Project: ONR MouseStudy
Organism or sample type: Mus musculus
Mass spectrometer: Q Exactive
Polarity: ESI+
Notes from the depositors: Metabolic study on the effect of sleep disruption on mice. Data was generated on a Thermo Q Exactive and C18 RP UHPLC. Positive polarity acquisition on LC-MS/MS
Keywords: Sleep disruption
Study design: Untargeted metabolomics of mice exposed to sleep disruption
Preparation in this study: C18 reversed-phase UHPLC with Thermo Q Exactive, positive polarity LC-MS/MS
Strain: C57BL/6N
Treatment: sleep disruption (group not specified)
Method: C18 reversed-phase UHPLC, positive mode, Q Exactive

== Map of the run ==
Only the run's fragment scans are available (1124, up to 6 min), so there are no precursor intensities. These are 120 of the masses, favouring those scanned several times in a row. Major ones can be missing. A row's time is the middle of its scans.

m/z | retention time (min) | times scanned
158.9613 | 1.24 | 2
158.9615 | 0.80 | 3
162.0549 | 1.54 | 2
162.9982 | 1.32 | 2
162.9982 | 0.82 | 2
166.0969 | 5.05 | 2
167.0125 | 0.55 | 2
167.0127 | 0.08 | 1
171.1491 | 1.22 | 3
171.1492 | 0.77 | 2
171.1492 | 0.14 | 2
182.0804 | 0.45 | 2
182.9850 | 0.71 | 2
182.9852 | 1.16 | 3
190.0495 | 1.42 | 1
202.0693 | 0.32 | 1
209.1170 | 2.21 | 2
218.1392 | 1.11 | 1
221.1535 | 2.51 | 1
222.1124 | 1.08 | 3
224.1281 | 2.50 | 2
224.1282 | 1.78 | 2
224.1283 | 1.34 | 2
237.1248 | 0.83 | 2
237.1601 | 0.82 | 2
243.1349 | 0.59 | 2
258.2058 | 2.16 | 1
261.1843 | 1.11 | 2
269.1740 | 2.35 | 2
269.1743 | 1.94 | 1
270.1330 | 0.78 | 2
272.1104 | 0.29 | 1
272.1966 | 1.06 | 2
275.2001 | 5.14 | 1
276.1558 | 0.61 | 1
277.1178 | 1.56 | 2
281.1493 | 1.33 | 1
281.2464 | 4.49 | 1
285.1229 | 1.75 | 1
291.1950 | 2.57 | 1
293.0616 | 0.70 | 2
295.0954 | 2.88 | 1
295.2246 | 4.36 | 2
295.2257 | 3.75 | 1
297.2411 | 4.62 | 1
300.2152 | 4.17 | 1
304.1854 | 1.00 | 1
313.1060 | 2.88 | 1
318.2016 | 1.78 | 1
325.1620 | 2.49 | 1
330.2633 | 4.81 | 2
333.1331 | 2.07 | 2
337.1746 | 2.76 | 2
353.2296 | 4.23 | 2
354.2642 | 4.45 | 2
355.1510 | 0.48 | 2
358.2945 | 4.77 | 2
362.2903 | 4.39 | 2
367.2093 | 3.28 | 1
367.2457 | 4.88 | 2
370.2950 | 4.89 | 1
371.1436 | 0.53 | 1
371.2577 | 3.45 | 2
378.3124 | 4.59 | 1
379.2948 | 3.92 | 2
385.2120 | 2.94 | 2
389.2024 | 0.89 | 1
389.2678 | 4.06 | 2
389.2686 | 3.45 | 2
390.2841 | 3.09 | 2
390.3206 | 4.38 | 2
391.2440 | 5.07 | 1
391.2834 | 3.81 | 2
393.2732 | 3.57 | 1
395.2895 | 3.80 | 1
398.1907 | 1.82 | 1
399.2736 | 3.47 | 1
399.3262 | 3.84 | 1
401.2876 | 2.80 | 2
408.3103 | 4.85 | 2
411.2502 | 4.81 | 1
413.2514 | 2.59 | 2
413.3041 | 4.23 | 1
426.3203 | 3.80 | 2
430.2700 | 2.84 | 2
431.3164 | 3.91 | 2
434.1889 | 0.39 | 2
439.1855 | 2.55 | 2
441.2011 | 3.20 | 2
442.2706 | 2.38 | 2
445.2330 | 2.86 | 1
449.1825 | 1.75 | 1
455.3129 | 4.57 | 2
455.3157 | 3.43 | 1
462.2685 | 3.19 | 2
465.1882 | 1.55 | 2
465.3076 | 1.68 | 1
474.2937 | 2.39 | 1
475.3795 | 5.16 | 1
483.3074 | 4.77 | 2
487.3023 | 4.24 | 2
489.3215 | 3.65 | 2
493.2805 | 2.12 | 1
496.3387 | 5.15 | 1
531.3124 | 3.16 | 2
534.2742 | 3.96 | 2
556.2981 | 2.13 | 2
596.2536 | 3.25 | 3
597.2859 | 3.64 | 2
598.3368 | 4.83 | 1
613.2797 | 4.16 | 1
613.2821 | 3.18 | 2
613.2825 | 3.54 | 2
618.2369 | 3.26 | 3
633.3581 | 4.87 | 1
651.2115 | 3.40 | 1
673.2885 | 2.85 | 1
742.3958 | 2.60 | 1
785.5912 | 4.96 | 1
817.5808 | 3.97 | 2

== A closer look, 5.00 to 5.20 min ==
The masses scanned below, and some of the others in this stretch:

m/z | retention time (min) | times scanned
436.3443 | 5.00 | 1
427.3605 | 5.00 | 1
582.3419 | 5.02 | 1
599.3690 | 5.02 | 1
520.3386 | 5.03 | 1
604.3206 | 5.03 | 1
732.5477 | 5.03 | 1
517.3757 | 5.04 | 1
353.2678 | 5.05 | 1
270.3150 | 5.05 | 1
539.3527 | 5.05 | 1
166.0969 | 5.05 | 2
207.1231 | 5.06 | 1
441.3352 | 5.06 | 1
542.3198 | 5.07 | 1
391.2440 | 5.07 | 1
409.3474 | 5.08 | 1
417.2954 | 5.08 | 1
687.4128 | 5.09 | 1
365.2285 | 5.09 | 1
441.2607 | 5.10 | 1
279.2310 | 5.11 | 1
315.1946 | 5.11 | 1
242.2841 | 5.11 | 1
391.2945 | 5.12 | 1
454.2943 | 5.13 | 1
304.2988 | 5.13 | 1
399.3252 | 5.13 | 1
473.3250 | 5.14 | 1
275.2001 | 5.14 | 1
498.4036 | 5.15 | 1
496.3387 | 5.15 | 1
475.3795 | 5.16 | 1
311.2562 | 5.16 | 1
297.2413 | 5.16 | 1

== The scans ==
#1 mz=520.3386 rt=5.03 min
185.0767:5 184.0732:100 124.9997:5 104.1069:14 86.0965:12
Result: LPC 18:2, C26H50NO7P, [M+H]+; lysophosphatidylcholine by its class-specific fragments. The chain is known only by its carbons and double bonds.
Fragment ions:
  86.0965 C5H12N+
  104.1069 C5H14NO+
  124.9997 C2H6O4P+
  184.0732 C5H15NO4P+

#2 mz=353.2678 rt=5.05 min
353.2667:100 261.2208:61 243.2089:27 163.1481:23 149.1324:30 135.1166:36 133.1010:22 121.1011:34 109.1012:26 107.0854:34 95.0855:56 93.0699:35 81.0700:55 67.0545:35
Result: A weak lead: MG 18:3, C21H36O4, [M+H]+. (p = 0.57).
Fragment ions:
  67.0545 C5H7+
  81.0700 C6H9+
  93.0699 C7H9+
  95.0855 C7H11+
  107.0854 C8H11+
  109.1012 C8H13+
  121.1011 C9H13+
  133.1010 C10H13+
  135.1166 C10H15+
  149.1324 C11H17+
  163.1481 C12H19+
  243.2089 C18H27+
  261.2208 C18H29O+ loss of C3H8O3
  353.2667 C21H37O4+ precursor

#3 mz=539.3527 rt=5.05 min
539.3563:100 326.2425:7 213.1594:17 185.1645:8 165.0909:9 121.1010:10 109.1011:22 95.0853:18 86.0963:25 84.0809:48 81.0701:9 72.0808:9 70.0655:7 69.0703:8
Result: Fragments with one fitting formula: 121.1010 C9H13+, 109.1011 C8H13+, 95.0853 C7H11+, 86.0963 C5H12N+, 84.0809 C5H10N+, 81.0701 C6H9+, 72.0808 C4H10N+, 70.0655 C4H8N+, 69.0703 C5H9+. Commonly read as 84.0809 (lysine or pipecolate immonium), though other structures fit. Formula candidates: C25H51N2O10+, score 0.13.

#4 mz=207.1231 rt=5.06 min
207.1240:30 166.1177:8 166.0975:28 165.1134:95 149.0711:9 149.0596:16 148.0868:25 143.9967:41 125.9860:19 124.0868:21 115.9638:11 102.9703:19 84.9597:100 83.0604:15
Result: The ion is C10H15N4O+. (p = 0.96).
Fragment ions:
  83.0604 C4H7N2+
  124.0868 C6H10N3+ loss of C4H5NO
  148.0868 C8H10N3+ loss of C2H5NO
  149.0711 C8H9N2O+ loss of C2H6N2
  165.1134 C8H13N4+ loss of C2H2O
  166.0975 C8H12N3O+ loss of C2H3N
  207.1240 C10H15N4O+ precursor

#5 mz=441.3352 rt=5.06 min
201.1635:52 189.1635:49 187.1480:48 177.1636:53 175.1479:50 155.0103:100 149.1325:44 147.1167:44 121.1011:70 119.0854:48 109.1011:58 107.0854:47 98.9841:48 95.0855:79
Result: The ion is C29H45O3+. A better scan would help confirm this. (p = 0.98).
Ranked candidates for C29H44O3 [M+H]+:
  Akebonic Acid, C=C1CCC2(C(=O)O)CCC3(C)C(=CCC4C5(C)CCC(O)C(C)(C)C5CCC43C)C2C1 0.11
  something else 0.89
Fragment ions:
  95.0855 C7H11+
  107.0854 C8H11+
  109.1011 C8H13+
  119.0854 C9H11+
  121.1011 C9H13+
  147.1167 C11H15+
  149.1325 C11H17+
  175.1479 C13H19+
  177.1636 C13H21+
  187.1480 C14H19+
  189.1635 C14H21+
  201.1635 C15H21+

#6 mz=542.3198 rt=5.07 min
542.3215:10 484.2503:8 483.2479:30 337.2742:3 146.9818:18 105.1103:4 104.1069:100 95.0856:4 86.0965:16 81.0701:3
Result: Comes out with scan 1, and the two masses fit one molecule, C26H50NO7P, as [M+H]+ there and [M+Na]+ here. That would make the ion C26H50NNaO7P+.
Fragment ions:
  86.0965 C5H12N+
  104.1069 C5H14NO+
  146.9818 C2H5NaO4P+
  483.2479 C23H41NaO7P+ loss of C3H9N
  542.3215 C26H50NNaO7P+ precursor

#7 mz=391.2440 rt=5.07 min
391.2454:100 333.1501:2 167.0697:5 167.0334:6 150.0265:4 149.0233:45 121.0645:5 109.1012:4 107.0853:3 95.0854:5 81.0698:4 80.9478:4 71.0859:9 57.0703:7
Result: Ion formula probably C21H36NaO5+. (p = 0.51).
Fragment ions:
  57.0703 C4H9+
  71.0859 C5H11+
  81.0698 C6H9+
  95.0854 C7H11+
  107.0853 C8H11+
  109.1012 C8H13+
  121.0645 C8H9O+
  149.0233 C8H5O3+
  167.0334 C8H7O4+
  167.0697 C9H11O3+
  391.2454 C21H36NaO5+ precursor

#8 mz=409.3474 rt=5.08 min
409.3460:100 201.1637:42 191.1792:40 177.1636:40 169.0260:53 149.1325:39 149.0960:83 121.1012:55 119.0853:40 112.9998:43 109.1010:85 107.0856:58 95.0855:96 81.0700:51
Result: Fragments with one fitting formula: 149.1325 C11H17+, 121.1012 C9H13+, 119.0853 C9H11+, 109.1010 C8H13+, 107.0856 C8H11+, 95.0855 C7H11+, 81.0700 C6H9+.

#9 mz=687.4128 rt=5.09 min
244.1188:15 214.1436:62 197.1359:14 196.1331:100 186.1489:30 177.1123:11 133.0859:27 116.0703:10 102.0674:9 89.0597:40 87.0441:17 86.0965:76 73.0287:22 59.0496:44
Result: C33H59N4O11+; most likely C33H55N3O11 as [M+NH4]+. No structure assigned. (p = 0.84). Class: Peptidomimetics. A better scan would help confirm this.
Ranked candidates for C33H55N3O11 [M+NH4]+:
  CC(C)C1OC(=O)C(C(C)C)N(C)C(=O)C(C(C)C)OC(=O)C(C(C)C(=O)O)N(C)C(=O)C(C(C)C)OC(=O)C(C(C)C)N(C)C1=O (in silico) 0.16
  something else 0.84
Fragment ions:
  59.0496 C3H7O+
  73.0287 C3H5O2+
  86.0965 C5H12N+
  87.0441 C4H7O2+
  89.0597 C4H9O2+
  116.0703 C5H10NO2+
  133.0859 C6H13O3+
  186.1489 C10H20NO2+
  196.1331 C11H18NO2+
  214.1436 C11H20NO3+
  244.1188 C11H18NO5+

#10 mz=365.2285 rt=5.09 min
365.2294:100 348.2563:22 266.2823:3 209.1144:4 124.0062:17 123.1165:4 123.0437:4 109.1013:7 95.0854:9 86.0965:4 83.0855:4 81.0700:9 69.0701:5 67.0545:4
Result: Fragments with one fitting formula: 123.1165 C9H15+, 109.1013 C8H13+, 95.0854 C7H11+, 86.0965 C5H12N+, 83.0855 C6H11+, 81.0700 C6H9+, 69.0701 C5H9+, 67.0545 C5H7+. Commonly read as 86.0965 (leucine or isoleucine immonium), though other structures fit.

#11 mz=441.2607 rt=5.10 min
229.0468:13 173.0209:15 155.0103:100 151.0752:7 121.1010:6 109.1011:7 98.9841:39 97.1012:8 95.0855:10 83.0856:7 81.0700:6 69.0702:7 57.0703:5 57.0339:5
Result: A weak lead: LPG O-14:1, C20H41O8P, [M+H]+. (p = 0.61).
Fragment ions:
  57.0339 C3H5O+
  57.0703 C4H9+
  69.0702 C5H9+
  81.0700 C6H9+
  83.0856 C6H11+
  95.0855 C7H11+
  97.1012 C7H13+
  98.9841 H4O4P+
  109.1011 C8H13+
  121.1010 C9H13+
  151.0752 C9H11O2+
  155.0103 C3H8O5P+
  173.0209 C3H10O6P+
  229.0468 C6H14O7P+

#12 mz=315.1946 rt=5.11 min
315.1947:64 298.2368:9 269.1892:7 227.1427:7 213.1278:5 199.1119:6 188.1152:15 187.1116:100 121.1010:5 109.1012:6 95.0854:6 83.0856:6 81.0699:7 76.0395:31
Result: [M+H]+ of C20H26O3; probably CC(C)c1ccc2c(c1)C(=O)CC1C(C)(C(=O)O)CCCC21C or a near isomer. (p = 0.75). Class: Prenol lipids.
Ranked candidates for C20H26O3 [M+H]+:
  CC(C)c1ccc2c(c1)C(=O)CC1C(C)(C(=O)O)CCCC21C 0.27
  CC(C)c1ccc2c(c1)C(=O)CC1C(C)(OC=O)CCCC21C 0.09
  CC(C)c1ccc2c(c1)C(=O)CC1C(C)(C)CCCC21C(=O)O 0.04
  CC(C)c1ccc2c(c1)C(=O)CC1(C)C(C(=O)O)CCCC21C 0.03
  something else 0.57
Fragment ions:
  81.0699 C6H9+
  83.0856 C6H11+
  95.0854 C7H11+
  109.1012 C8H13+
  121.1010 C9H13+
  187.1116 C13H15O+
  199.1119 C14H15O+
  213.1278 C15H17O+
  227.1427 C16H19O+ loss of C4H8O2
  269.1892 C19H25O+ loss of CH2O2
  315.1947 C20H27O3+ precursor

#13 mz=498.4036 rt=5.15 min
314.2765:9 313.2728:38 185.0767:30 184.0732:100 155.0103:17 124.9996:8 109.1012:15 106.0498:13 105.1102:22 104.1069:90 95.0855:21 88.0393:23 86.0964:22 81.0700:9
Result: Fragments with one fitting formula: 109.1012 C8H13+, 106.0498 C3H8NO3+, 104.1069 C5H14NO+, 95.0855 C7H11+, 88.0393 C3H6NO2+, 86.0964 C5H12N+, 81.0700 C6H9+. Commonly read as 104.1069 (choline), though other structures fit.

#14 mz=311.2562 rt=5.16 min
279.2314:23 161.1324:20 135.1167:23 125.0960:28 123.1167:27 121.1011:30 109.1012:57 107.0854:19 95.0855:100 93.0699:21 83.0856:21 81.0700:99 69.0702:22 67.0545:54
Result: The ion is C19H35O3+. A better scan would help confirm this. (p = 0.95).
Fragment ions:
  67.0545 C5H7+
  69.0702 C5H9+
  81.0700 C6H9+
  83.0856 C6H11+
  93.0699 C7H9+
  95.0855 C7H11+
  107.0854 C8H11+
  109.1012 C8H13+
  121.1011 C9H13+
  123.1167 C9H15+
  125.0960 C8H13O+
  135.1167 C10H15+
  161.1324 C12H17+
  279.2314 C18H31O2+ loss of CH4O

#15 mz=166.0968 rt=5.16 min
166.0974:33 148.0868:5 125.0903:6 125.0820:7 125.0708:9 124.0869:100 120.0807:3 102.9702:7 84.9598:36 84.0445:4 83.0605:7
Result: C8H12N3O+; most likely C8H11N3O as [M+H]+. No structure assigned. (p = 0.87).
Ranked candidates for C8H11N3O [M+H]+:
  N-(2,4-diaminophenyl)acetamide, CC(=O)Nc1ccc(N)cc1N 0.08
  CC(=O)Nc1cnc(C)nc1C (in silico) 0.05
  N-(2,5-dimethylpyrimidin-4-yl)acetamide, CC(=O)Nc1nc(C)ncc1C (in silico) 0.03
  something else 0.84
Fragment ions:
  83.0605 C4H7N2+ loss of C4H5NO
  124.0869 C6H10N3+ loss of C2H2O
  125.0708 C6H9N2O+ loss of C2H3N
  148.0868 C8H10N3+ loss of H2O
  166.0974 C8H12N3O+ precursor

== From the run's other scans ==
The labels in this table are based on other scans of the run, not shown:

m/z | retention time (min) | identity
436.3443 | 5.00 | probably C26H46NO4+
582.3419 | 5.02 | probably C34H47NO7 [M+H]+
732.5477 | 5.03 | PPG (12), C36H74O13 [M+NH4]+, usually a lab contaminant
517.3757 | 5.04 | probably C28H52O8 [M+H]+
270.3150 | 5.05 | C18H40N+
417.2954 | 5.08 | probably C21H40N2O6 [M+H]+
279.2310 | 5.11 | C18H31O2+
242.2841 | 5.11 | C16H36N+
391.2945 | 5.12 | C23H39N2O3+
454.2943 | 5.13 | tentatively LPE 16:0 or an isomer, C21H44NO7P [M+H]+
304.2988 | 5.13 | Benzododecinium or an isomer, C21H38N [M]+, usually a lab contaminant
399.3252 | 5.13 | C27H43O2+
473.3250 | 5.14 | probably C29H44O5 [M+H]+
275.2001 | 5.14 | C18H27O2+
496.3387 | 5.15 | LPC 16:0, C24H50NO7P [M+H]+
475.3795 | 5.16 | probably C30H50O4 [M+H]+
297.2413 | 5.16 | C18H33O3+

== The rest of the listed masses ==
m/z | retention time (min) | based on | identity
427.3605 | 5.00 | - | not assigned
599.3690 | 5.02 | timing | probably [M+NH4]+ of the molecule that gives 582.3419 (C34H47NO7)
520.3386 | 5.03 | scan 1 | LPC 18:2, C26H50NO7P [M+H]+
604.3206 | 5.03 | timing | probably [M+Na]+ of the molecule that gives 582.3419 (C34H47NO7)
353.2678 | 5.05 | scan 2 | tentatively MG 18:3, C21H36O4 [M+H]+
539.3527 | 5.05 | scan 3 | not assigned
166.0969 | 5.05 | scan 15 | probably C8H11N3O [M+H]+
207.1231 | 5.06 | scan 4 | C10H15N4O+
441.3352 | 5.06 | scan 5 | probably C29H45O3+
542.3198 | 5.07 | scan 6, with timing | probably [M+Na]+ of the molecule that gives 520.3386 (LPC 18:2)
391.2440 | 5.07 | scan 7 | tentatively C21H36NaO5+
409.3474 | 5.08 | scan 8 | not assigned
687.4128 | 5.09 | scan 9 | probably C33H55N3O11 [M+NH4]+
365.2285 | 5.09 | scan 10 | not assigned
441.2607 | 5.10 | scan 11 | tentatively LPG O-14:1, C20H41O8P [M+H]+
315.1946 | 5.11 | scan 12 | likely CC(C)c1ccc2c(c1)C(=O)CC1C(C)(C(=O)O)CCCC21C or an isomer, C20H26O3 [M+H]+
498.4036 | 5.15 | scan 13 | not assigned
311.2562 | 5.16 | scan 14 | probably C19H35O3+

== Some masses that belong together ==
- At 5.02 min, 3 masses probably come from one molecule, C34H47NO7: 582.3419 [M+H]+, 604.3206 [M+Na]+ and 599.3690 [M+NH4]+.
- At 5.03 min, 2 masses probably come from one molecule, LPC 18:2 (C26H50NO7P): 520.3386 [M+H]+ and 542.3198 [M+Na]+.